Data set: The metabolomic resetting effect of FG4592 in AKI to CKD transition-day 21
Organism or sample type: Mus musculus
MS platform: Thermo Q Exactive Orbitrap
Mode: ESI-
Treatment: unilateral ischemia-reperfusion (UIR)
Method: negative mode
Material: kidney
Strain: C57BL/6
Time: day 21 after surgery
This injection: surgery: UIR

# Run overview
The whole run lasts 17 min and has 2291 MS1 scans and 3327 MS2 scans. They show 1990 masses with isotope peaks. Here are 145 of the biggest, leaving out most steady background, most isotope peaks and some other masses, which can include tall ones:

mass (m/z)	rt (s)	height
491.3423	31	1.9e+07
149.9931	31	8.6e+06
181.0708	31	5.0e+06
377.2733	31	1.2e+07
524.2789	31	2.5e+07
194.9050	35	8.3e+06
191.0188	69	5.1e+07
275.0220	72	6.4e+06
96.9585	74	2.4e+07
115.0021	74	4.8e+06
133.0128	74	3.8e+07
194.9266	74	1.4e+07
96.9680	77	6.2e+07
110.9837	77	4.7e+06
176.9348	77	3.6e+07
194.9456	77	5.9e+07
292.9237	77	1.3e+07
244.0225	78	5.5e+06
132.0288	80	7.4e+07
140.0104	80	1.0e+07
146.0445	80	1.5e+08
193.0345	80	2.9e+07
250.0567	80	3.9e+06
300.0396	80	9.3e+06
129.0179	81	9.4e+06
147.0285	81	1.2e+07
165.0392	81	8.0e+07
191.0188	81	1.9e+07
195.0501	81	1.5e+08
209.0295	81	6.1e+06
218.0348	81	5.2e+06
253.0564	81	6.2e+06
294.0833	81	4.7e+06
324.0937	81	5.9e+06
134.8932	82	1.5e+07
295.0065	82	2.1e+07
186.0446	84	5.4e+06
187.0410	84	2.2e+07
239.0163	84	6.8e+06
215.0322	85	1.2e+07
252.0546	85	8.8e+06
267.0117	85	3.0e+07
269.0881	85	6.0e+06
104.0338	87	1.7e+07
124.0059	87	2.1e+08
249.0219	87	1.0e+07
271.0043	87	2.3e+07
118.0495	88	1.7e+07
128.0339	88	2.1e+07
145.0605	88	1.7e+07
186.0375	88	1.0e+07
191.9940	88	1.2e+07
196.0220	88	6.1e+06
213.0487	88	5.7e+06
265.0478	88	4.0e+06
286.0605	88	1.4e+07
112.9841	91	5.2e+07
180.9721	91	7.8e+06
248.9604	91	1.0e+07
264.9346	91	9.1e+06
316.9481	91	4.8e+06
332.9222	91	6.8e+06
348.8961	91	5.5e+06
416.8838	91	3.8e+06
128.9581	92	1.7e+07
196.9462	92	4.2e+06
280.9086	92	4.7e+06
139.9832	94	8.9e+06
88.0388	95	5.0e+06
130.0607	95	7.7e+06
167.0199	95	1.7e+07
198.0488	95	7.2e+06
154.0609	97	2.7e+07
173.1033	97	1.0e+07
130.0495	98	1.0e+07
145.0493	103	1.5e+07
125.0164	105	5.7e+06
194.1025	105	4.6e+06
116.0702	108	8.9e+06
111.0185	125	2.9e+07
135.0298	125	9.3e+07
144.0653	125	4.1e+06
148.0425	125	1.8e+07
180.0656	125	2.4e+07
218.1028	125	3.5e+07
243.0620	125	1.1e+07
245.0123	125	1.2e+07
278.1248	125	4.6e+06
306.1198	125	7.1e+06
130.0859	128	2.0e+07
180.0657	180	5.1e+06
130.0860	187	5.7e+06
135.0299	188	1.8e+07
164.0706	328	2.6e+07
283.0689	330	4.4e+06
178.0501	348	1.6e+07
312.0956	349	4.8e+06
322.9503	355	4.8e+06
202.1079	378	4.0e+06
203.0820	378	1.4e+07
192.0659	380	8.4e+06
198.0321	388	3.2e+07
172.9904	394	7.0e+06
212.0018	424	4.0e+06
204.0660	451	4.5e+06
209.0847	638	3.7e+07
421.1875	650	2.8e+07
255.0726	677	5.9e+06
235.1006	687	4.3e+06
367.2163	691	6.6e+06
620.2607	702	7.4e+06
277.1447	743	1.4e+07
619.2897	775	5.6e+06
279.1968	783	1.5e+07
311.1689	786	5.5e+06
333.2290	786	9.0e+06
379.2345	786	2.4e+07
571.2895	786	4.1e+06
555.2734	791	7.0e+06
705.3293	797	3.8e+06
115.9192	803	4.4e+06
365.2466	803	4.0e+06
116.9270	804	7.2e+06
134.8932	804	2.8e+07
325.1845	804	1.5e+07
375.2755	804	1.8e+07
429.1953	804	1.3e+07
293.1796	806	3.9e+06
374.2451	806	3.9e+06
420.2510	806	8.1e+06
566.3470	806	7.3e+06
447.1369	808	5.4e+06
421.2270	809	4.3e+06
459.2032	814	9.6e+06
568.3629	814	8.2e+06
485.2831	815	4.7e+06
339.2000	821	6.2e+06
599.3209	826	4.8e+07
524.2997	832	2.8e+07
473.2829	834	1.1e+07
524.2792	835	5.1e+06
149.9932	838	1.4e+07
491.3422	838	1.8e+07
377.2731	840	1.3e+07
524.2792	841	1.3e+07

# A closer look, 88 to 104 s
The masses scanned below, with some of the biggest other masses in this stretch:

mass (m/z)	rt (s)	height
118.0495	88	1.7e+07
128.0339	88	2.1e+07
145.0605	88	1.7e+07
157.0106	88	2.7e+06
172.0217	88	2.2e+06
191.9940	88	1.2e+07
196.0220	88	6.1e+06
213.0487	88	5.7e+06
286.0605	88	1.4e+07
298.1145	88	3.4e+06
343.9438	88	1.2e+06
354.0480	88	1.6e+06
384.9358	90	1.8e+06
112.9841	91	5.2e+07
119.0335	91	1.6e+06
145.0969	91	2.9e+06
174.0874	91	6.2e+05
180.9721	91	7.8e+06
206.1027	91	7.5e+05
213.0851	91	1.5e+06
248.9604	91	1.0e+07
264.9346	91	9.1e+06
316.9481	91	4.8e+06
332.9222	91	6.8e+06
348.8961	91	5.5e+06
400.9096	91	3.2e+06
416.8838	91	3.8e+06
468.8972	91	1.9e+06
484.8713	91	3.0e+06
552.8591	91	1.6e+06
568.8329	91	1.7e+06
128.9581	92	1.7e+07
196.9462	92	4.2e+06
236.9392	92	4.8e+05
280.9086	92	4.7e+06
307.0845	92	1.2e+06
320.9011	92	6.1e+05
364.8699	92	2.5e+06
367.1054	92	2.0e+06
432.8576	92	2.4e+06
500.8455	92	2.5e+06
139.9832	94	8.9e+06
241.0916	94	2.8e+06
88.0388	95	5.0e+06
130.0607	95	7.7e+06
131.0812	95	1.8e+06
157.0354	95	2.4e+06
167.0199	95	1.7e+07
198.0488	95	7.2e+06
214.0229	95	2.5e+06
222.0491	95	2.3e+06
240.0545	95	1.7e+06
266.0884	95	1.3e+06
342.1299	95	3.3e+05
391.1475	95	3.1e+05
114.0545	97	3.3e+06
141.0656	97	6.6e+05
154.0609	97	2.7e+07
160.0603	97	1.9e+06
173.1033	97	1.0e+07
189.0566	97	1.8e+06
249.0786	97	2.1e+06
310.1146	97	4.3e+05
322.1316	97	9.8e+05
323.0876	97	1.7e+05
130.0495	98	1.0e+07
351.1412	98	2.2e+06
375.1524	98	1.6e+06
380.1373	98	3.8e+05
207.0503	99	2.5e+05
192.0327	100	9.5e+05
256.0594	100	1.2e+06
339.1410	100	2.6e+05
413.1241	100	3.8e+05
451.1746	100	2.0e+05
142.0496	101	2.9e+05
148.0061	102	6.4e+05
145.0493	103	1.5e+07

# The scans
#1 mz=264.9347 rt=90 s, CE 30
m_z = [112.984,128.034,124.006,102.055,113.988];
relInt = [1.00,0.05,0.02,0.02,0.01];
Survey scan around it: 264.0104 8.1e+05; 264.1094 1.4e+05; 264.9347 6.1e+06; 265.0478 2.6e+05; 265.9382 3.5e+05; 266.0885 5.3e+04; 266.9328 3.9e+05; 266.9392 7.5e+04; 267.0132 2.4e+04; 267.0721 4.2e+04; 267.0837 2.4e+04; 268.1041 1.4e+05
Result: Likely inorganic or metal-containing ion.

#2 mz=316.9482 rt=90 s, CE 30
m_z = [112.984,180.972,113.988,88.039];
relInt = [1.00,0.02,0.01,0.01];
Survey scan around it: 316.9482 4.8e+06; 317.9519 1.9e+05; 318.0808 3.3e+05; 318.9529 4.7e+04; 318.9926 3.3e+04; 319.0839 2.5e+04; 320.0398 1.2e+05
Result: Likely salt cluster ion: C5H5O10Na4-.

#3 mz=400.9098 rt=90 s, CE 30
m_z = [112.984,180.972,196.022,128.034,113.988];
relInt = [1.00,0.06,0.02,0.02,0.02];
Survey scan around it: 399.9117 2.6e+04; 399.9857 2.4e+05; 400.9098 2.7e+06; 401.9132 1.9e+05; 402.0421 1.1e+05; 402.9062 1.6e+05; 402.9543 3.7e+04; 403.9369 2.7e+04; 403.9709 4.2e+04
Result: Likely salt cluster ion: C6H6O12Na4K-.

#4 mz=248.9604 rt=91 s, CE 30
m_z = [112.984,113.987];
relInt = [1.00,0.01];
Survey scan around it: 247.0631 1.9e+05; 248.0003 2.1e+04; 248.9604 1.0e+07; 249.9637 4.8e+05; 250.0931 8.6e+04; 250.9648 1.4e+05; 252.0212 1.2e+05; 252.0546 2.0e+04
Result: Likely salt cluster ion: C4O4F6Na-.

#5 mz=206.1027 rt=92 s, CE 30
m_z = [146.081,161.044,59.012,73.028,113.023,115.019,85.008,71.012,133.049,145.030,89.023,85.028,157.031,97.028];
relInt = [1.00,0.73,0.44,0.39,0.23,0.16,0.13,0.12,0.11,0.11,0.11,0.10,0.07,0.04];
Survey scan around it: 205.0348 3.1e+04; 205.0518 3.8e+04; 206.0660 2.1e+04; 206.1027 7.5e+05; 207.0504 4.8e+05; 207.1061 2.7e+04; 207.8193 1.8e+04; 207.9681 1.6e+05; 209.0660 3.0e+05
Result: The ion is C8H16NO5-.
Annotated peaks:
  161.044 = C6H9O5- (C2H7N lost)
  146.081 = C6H12NO3- (C2H4O2 lost)
  133.049 = C5H9O4- (C3H7NO lost)
  113.023 = C5H5O3-
  89.023 = C3H5O3-
  85.028 = C4H5O2-
  73.028 = C3H5O2-
  71.012 = C3H3O2-
  59.012 = C2H3O2-

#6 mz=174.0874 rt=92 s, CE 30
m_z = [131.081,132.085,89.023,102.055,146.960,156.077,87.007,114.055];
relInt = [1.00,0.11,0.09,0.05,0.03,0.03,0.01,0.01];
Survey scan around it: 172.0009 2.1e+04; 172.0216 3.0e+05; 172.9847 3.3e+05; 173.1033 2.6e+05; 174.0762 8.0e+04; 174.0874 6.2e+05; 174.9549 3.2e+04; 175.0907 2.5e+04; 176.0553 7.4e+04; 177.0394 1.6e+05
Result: [M-H]- of C6H13N3O3, probably Citrulline, NC(=O)NCCCC(N)C(=O)O.
Annotated peaks:
  131.081 = C5H11N2O2- (HNCO lost)
  102.055 = C4H8NO2- (piece *CCC(N)C(=O)O)
  89.023 = C3H5O3- (C3H7N3 lost)
Possible structures for C6H13N3O3 [M-H]- (probability):
  Citrulline, NC(=O)NCCCC(N)C(=O)O, p=0.79
  none of these, p=0.21

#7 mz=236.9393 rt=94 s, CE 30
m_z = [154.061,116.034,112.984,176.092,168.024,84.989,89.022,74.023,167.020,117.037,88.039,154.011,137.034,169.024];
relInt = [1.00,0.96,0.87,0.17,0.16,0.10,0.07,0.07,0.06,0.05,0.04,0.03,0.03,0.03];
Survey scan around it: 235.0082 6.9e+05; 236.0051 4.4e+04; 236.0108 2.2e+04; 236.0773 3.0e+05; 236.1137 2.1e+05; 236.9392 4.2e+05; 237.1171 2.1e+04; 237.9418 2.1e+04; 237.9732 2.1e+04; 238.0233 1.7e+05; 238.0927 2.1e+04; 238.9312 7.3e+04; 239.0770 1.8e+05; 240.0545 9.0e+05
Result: No annotation.

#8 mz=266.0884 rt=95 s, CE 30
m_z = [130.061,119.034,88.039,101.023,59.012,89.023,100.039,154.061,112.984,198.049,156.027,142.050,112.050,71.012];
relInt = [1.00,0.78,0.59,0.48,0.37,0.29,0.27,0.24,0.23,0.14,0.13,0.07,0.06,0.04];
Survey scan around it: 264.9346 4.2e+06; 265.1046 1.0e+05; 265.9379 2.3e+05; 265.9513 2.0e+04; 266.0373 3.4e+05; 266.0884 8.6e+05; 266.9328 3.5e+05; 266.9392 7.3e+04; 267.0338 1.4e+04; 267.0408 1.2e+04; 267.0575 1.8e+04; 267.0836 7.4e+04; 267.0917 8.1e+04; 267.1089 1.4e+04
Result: Best ion formula, uncertain: C9H16NO8-.
Annotated peaks:
  142.050 = C6H8NO3-
  119.034 = C4H7O4-
  101.023 = C4H5O3-
  100.039 = C4H6NO2-
  89.023 = C3H5O3-
  88.039 = C3H6NO2-
  71.012 = C3H3O2-
  59.012 = C2H3O2-

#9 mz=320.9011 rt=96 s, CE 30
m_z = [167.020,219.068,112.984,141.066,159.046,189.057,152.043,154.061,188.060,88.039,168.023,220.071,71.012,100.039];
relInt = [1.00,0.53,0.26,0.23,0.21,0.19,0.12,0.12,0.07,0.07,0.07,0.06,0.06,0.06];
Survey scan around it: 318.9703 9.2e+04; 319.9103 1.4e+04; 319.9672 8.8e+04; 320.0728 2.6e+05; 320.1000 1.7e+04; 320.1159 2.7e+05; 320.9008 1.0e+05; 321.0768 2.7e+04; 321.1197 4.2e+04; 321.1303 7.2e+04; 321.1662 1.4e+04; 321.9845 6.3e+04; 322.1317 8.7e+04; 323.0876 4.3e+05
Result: Likely inorganic or metal-containing ion. A better scan would help confirm this. The spectrum may be mixed.

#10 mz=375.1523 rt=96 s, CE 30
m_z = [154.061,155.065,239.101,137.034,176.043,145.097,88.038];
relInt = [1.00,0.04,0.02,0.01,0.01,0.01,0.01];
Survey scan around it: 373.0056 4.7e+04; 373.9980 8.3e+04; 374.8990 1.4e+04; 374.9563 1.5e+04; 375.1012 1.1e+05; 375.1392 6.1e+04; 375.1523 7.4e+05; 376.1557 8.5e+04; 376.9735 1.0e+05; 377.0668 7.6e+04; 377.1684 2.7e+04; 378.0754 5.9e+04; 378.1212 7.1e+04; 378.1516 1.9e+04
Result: Ranked ion formulas (unconfirmed): C19H23N2O6- 0.25.

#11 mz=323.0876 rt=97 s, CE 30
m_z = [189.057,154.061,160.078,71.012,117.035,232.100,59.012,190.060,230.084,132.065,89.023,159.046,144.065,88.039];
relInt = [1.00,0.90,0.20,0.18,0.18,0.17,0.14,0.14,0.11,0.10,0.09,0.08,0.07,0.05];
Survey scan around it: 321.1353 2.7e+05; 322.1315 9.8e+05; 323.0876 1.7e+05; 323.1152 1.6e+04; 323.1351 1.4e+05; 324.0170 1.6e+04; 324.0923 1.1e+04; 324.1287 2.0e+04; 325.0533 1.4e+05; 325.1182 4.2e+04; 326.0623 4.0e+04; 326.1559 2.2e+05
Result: Low-mass fragments fit 132.065 C5H10NO3-, 89.023 C3H5O3-, 71.012 C3H3O2-, 59.012 C2H3O2-. Ranked ion formulas (unconfirmed): C15H16FN2O3S- 0.47.

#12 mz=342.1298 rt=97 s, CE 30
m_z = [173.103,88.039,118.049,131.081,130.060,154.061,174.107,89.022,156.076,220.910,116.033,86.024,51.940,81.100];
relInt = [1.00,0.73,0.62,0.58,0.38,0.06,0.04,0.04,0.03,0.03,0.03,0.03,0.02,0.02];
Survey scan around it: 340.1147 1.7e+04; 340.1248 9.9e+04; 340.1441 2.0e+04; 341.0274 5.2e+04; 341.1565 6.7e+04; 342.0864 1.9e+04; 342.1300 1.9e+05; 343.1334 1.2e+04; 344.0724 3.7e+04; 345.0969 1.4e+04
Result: Ranked ion formulas (unconfirmed): C14H20N3O7- 0.54. Top candidate: [M-H]- of C14H21N3O7. Under C14H20N3O7-: assigned product ions: 154.061 C6H8N3O2-, 131.081 C5H11N2O2-, 130.060 C4H8N3O2-, 118.049 C4H8NO3-, 88.039 C3H6NO2-.

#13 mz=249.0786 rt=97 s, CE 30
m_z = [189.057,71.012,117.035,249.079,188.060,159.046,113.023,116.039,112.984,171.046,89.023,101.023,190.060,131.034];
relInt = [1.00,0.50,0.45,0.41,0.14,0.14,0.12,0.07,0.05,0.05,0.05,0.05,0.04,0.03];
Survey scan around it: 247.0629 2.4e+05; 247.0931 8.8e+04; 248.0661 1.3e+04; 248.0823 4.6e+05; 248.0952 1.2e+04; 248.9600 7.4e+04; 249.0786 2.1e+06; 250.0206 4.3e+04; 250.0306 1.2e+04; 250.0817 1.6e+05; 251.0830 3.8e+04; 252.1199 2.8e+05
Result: Precursor loses C2H4O2 to 189.057, C5H8O4 to 117.035. Low-mass fragments fit 71.012 C3H3O2-.

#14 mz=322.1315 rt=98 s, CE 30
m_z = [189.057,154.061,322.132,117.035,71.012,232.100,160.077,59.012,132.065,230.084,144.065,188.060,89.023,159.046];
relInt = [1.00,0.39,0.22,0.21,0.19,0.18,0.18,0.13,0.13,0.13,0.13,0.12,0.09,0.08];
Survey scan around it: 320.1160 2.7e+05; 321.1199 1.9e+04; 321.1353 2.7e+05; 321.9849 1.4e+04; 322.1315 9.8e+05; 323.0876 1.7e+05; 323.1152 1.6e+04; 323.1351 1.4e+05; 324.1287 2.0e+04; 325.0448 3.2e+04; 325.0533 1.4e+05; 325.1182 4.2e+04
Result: Precursor loses C6H10O5 to 160.077. Ranked ion formulas (unconfirmed): C13H24NO6S- 0.80. Top candidate: [M-H]- of C13H25NO6S. Under C13H24NO6S-: fragments: 232.100 C10H18NO3S-, 230.084 C10H16NO3S-, 189.057 C8H13O3S-, 160.077 C7H14NOS-, 159.046 C7H11O2S-, 144.065 C6H10NO3-, 132.065 C5H10NO3-, 117.035 C8H5O-, 89.023 C3H5O3-, 71.012 C3H3O2-, 59.012 C2H3O2-.

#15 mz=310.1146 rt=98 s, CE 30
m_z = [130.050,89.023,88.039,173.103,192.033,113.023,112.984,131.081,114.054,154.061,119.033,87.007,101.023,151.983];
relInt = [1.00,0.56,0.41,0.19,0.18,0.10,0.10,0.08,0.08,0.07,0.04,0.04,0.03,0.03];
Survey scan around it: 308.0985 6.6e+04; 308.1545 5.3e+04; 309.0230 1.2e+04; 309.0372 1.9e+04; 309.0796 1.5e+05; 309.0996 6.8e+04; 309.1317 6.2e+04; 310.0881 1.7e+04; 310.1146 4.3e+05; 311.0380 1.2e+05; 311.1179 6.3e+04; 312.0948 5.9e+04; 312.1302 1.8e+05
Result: Best ion formula, uncertain: C11H20NO9-.
Annotated peaks:
  130.050 = C5H8NO3-
  119.033 = C4H7O4-
  114.054 = C5H8NO2-
  113.023 = C5H5O3-
  89.023 = C3H5O3-
  88.039 = C3H6NO2-

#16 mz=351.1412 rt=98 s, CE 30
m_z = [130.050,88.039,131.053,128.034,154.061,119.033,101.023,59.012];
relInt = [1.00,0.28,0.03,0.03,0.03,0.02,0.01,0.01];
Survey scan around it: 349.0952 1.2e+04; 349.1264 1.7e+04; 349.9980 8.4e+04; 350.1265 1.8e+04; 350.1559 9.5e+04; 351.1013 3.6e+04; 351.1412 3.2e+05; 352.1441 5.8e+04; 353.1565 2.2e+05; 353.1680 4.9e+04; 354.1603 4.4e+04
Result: Low-mass fragments fit 88.039 C3H6NO2-.

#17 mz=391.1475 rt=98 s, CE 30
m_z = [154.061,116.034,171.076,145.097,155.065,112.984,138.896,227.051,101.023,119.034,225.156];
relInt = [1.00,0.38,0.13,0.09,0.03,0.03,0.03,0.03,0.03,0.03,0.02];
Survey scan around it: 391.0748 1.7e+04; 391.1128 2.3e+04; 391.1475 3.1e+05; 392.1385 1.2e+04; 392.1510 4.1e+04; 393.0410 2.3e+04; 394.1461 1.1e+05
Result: Low-mass fragments fit 116.034 C4H6NO3-.

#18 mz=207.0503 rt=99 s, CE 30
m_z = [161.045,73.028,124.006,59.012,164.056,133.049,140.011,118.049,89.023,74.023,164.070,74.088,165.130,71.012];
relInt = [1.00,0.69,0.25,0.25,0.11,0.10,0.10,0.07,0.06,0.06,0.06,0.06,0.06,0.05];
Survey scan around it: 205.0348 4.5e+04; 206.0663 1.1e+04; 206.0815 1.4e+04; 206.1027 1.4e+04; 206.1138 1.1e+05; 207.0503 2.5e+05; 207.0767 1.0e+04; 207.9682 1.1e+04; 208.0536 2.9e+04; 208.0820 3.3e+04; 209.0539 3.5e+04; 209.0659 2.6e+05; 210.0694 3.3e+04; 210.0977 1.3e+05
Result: The ion is C7H11O7-.
Annotated peaks:
  161.045 = C6H9O5- (CH2O2 lost)
  133.049 = C5H9O4- (C2H2O3 lost)
  89.023 = C3H5O3-
  73.028 = C3H5O2-
  71.012 = C3H3O2-
  59.012 = C2H3O2-

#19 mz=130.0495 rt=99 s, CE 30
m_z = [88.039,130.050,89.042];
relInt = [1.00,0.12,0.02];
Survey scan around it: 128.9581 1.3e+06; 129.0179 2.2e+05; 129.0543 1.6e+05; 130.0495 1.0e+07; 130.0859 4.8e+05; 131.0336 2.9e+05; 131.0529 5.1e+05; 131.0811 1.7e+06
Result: Ion C5H8NO3-, likely [M-H]- of C5H9NO3; structure open. A better scan would help confirm this.
Annotated peaks:
  130.050 = C5H8NO3- precursor
  88.039 = C3H6NO2- (C2H2O lost)
Possible structures for C5H9NO3 [M-H]- (probability):
  4-hydroxyproline, O=C(O)C1CC(O)CN1, p=0.44
  N-acetylalanine, CC(=O)NC(C)C(=O)O, p=0.08
  2-(2-hydroxyprop-2-enylamino)acetic acid, C=C(O)CNCC(=O)O, p=0.04
  3-hydroxy-1-methylazetidine-2-carboxylic acid, CN1CC(O)C1C(=O)O, p=0.03
  none of these, p=0.41

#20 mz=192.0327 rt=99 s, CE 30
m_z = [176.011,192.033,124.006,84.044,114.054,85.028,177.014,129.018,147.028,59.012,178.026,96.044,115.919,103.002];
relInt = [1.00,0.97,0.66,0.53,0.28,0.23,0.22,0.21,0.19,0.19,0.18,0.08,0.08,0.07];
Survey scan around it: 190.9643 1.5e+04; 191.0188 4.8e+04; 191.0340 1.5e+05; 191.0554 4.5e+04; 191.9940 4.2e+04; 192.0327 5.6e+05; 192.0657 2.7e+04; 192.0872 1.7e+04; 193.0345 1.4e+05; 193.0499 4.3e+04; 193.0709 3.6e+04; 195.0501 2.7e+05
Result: Low-mass fragments fit 103.002 C3H3O4-, 59.012 C2H3O2-.

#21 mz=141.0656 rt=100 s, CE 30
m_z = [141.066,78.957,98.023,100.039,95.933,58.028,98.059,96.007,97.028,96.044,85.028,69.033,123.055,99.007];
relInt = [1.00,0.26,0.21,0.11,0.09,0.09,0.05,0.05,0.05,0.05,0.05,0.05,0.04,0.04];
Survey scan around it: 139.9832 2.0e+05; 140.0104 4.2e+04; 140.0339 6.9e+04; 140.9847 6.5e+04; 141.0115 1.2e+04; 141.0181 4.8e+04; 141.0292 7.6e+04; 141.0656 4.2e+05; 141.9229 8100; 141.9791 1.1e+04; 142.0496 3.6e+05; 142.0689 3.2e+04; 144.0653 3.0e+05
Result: Precursor loses H2O to 123.055, HNCO to 98.059, CH3NO to 96.044, C2H7N to 96.007. Low-mass fragments fit 58.028 C2H4NO-.

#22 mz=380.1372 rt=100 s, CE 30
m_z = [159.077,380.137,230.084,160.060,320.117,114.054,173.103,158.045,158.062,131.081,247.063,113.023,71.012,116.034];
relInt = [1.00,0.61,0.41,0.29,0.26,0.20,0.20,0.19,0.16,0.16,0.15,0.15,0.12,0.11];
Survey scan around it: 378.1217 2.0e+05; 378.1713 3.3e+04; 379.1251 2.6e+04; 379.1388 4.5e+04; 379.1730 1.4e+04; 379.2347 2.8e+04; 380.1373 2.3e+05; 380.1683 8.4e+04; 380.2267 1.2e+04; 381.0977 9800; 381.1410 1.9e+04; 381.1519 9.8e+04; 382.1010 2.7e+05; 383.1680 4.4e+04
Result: Precursor loses C2H4O2 to 320.117. Low-mass fragments fit 116.034 C4H6NO3-, 71.012 C3H3O2-.

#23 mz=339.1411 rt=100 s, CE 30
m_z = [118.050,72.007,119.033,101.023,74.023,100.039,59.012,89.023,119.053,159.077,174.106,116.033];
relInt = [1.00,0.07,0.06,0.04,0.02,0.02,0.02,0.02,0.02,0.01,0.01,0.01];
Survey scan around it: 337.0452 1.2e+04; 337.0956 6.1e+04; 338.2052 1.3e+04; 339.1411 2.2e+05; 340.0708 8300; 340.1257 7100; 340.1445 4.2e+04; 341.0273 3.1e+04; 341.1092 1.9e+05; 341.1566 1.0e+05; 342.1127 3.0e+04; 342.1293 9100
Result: Low-mass fragments fit 118.050 C4H8NO3-, 72.007 C2H2NO2-. Ranked ion formulas (unconfirmed): C13H27N2O4S2- 0.20; C12H23N2O9- 0.10.

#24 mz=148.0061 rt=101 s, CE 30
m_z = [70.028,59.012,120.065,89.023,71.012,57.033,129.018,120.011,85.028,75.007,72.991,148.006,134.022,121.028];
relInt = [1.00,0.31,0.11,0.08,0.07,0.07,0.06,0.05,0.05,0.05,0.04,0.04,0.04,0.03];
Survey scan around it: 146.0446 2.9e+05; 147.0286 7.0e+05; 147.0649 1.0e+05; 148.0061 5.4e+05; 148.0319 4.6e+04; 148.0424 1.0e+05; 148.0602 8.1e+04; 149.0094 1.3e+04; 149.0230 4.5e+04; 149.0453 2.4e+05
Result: [M-H]- of C4H7NO3S; best candidate, uncertain: 2-formamido-3-sulfanylpropanoic acid, O=CNC(CS)C(=O)O.
Annotated peaks:
  148.006 = C4H6NO3S- precursor
  120.011 = C3H6NO2S- (CO lost)
  89.023 = C3H5O3- (CHNS lost)
  85.028 = C4H5O2- (HNOS lost)
  75.007 = C2H3O3- (C2H3NS lost)
  72.991 = C2HO3- (C2H5NS lost)
  71.012 = C3H3O2- (CH3NOS lost)
  70.028 = C3H4NO- (CH2O2S lost)
  59.012 = C2H3O2- (C2H3NOS lost)
  57.033 = C3H5O- (CHNO2S lost)

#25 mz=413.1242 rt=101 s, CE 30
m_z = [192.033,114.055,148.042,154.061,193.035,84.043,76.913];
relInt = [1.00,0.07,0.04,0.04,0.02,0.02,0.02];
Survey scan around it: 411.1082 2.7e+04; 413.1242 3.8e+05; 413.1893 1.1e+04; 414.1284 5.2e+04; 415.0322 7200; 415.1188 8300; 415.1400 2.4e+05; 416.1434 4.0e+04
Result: Unknown.

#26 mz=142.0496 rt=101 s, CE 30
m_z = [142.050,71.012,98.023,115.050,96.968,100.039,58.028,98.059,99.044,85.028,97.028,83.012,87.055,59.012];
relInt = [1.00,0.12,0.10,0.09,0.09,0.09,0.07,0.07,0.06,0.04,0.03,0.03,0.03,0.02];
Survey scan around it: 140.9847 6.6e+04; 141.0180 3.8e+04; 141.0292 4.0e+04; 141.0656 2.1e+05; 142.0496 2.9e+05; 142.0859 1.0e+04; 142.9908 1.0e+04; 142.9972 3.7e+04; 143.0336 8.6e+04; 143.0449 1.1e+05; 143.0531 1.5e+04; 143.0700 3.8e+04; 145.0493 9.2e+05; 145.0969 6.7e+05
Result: Best ion formula, uncertain: C6H8NO3-. A better scan would help confirm this.
Annotated peaks:
  142.050 = C6H8NO3- precursor
  100.039 = C4H6NO2- (C2H2O lost)
  99.044 = C5H7O2- (HNCO lost)
  98.059 = C5H8NO- (CO2 lost)
  98.023 = C4H4NO2- (C2H4O lost)
  97.028 = C5H5O2- (CH3NO lost)
  85.028 = C4H5O2- (C2H3NO lost)
  83.012 = C4H3O2- (C2H5NO lost)
  71.012 = C3H3O2- (C3H5NO lost)
  59.012 = C2H3O2- (C4H5NO lost)
  58.028 = C2H4NO- (C4H4O2 lost)

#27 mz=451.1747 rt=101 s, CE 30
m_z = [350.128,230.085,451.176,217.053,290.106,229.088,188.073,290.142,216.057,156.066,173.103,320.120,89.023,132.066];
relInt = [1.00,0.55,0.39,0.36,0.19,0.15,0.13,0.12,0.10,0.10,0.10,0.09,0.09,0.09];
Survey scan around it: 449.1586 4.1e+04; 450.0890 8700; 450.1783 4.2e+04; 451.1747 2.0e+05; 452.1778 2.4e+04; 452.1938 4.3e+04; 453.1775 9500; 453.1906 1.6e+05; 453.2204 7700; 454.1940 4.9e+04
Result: Low-mass fragments fit 89.023 C3H5O3-.

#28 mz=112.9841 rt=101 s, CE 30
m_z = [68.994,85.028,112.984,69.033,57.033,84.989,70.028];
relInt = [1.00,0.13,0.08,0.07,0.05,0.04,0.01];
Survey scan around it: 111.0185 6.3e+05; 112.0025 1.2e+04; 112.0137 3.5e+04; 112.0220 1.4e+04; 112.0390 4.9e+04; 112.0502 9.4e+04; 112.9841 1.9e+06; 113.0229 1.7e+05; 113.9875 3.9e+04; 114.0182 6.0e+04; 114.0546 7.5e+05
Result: [M-H]- of C2HF3O2, probably Trifluoroacetic acid, O=C(O)C(F)(F)F. Class: Carboxylic acids and derivatives.
Annotated peaks:
  112.984 = C2F3O2- precursor
  84.989 = CF3O- (CO lost)
  68.994 = CF3- (CO2 lost)
Possible structures for C2HF3O2 [M-H]- (probability):
  Trifluoroacetic acid, O=C(O)C(F)(F)F, p=0.81
  none of these, p=0.19

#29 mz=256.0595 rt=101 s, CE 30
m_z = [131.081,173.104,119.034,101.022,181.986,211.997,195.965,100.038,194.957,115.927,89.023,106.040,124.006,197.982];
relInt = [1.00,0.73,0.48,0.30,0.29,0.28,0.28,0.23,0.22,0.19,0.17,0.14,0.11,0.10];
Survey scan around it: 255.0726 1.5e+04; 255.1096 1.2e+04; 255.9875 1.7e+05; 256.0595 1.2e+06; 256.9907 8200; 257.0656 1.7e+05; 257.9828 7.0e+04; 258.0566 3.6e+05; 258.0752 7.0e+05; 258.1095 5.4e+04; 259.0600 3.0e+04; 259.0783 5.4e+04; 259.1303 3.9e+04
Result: Best ion formula, uncertain: C8H15ClNO6-. Another ion of the same compound would help confirm this.
Annotated peaks:
  211.997 = C5H7ClNO6- (C3H8 lost)
  181.986 = C4H5ClNO5- (C4H10O lost)
  119.034 = C4H7O4-
  101.022 = C4H5O3-
  100.038 = C4H6NO2-
  89.023 = C3H5O3-

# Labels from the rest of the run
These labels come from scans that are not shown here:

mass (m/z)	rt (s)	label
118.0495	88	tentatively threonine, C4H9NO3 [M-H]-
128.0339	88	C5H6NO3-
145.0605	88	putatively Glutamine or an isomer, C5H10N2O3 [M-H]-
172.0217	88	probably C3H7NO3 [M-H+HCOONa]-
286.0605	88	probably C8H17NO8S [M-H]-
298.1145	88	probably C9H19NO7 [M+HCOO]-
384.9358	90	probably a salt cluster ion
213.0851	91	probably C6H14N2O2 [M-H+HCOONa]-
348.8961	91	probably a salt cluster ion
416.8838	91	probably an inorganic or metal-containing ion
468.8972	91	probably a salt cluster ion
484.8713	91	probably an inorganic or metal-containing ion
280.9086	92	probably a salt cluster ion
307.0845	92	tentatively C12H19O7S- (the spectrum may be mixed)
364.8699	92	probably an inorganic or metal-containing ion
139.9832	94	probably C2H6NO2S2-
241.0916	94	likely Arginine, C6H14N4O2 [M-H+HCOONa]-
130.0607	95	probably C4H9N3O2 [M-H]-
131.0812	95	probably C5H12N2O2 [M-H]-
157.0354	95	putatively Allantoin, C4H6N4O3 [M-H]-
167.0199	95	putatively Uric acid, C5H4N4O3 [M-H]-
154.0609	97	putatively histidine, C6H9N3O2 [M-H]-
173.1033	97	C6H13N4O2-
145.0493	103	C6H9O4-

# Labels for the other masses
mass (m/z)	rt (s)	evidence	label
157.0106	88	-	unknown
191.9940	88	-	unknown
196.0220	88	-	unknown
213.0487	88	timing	probably [M-H+HCOONa]- of the molecule that gives 145.0605 (putatively Glutamine or an isomer)
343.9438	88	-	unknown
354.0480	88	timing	probably [M-H+HCOONa]- of the molecule that gives 286.0605 (C8H17NO8S)
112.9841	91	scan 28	likely Trifluoroacetic acid, C2HF3O2 [M-H]-, usually a lab contaminant
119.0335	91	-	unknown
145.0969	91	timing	probably [M-H]- of the molecule that gives 213.0851 (C6H14N2O2)
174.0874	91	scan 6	likely Citrulline, C6H13N3O3 [M-H]-
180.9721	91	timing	probably [M-H+HCOONa]- of the molecule that gives 112.9841 (likely Trifluoroacetic acid), usually a lab contaminant
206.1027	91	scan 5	C8H16NO5-
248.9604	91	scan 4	probably a salt cluster ion
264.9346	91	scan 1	probably an inorganic or metal-containing ion
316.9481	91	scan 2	probably a salt cluster ion
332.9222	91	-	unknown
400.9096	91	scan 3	probably a salt cluster ion
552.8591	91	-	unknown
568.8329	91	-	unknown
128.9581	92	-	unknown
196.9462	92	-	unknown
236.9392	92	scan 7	unknown
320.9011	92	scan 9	probably an inorganic or metal-containing ion
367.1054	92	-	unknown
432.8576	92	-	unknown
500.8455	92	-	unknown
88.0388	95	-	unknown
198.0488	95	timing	probably [M-H+HCOONa]- of the molecule that gives 130.0607 (C4H9N3O2)
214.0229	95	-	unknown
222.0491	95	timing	probably [M-H+HCOONa]- of the molecule that gives 154.0609 (putatively histidine)
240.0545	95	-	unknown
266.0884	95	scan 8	tentatively C9H16NO8-
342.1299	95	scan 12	unknown
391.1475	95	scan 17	unknown
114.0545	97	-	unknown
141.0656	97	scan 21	unknown
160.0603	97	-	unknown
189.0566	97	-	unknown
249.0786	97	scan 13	unknown
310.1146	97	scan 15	tentatively C11H20NO9-
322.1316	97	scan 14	unknown
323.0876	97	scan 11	unknown
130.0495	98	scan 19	probably C5H9NO3 [M-H]-
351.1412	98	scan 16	unknown
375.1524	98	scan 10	unknown
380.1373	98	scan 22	unknown
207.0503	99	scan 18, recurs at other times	C7H11O7- (perhaps background, or a peak's tail)
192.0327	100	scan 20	unknown
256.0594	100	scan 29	tentatively C8H15ClNO6-
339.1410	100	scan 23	unknown
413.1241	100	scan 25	unknown
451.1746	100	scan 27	unknown
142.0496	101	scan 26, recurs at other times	tentatively C6H8NO3- (perhaps background, or a peak's tail)
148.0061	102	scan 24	tentatively 2-formamido-3-sulfanylpropanoic acid, C4H7NO3S [M-H]-

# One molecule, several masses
- At 88 s, 2 masses probably come from one molecule, putatively Glutamine or an isomer (C5H10N2O3): 145.0605 [M-H]- and 213.0487 [M-H+HCOONa]-.
- At 88 s, 2 masses probably come from one molecule, C8H17NO8S: 286.0605 [M-H]- and 354.0480 [M-H+HCOONa]-.
- At 91 s, 2 masses probably come from one molecule, likely Trifluoroacetic acid (C2HF3O2), usually a lab contaminant: 112.9841 [M-H]- and 180.9721 [M-H+HCOONa]-.
- At 91 s, 2 masses probably come from one molecule, C6H14N2O2: 213.0851 [M-H+HCOONa]- and 145.0969 [M-H]-.
- At 95 s, 2 masses probably come from one molecule, C4H9N3O2: 130.0607 [M-H]- and 198.0488 [M-H+HCOONa]-.
- At 97 s, 2 masses probably come from one molecule, putatively histidine (C6H9N3O2): 154.0609 [M-H]- and 222.0491 [M-H+HCOONa]-.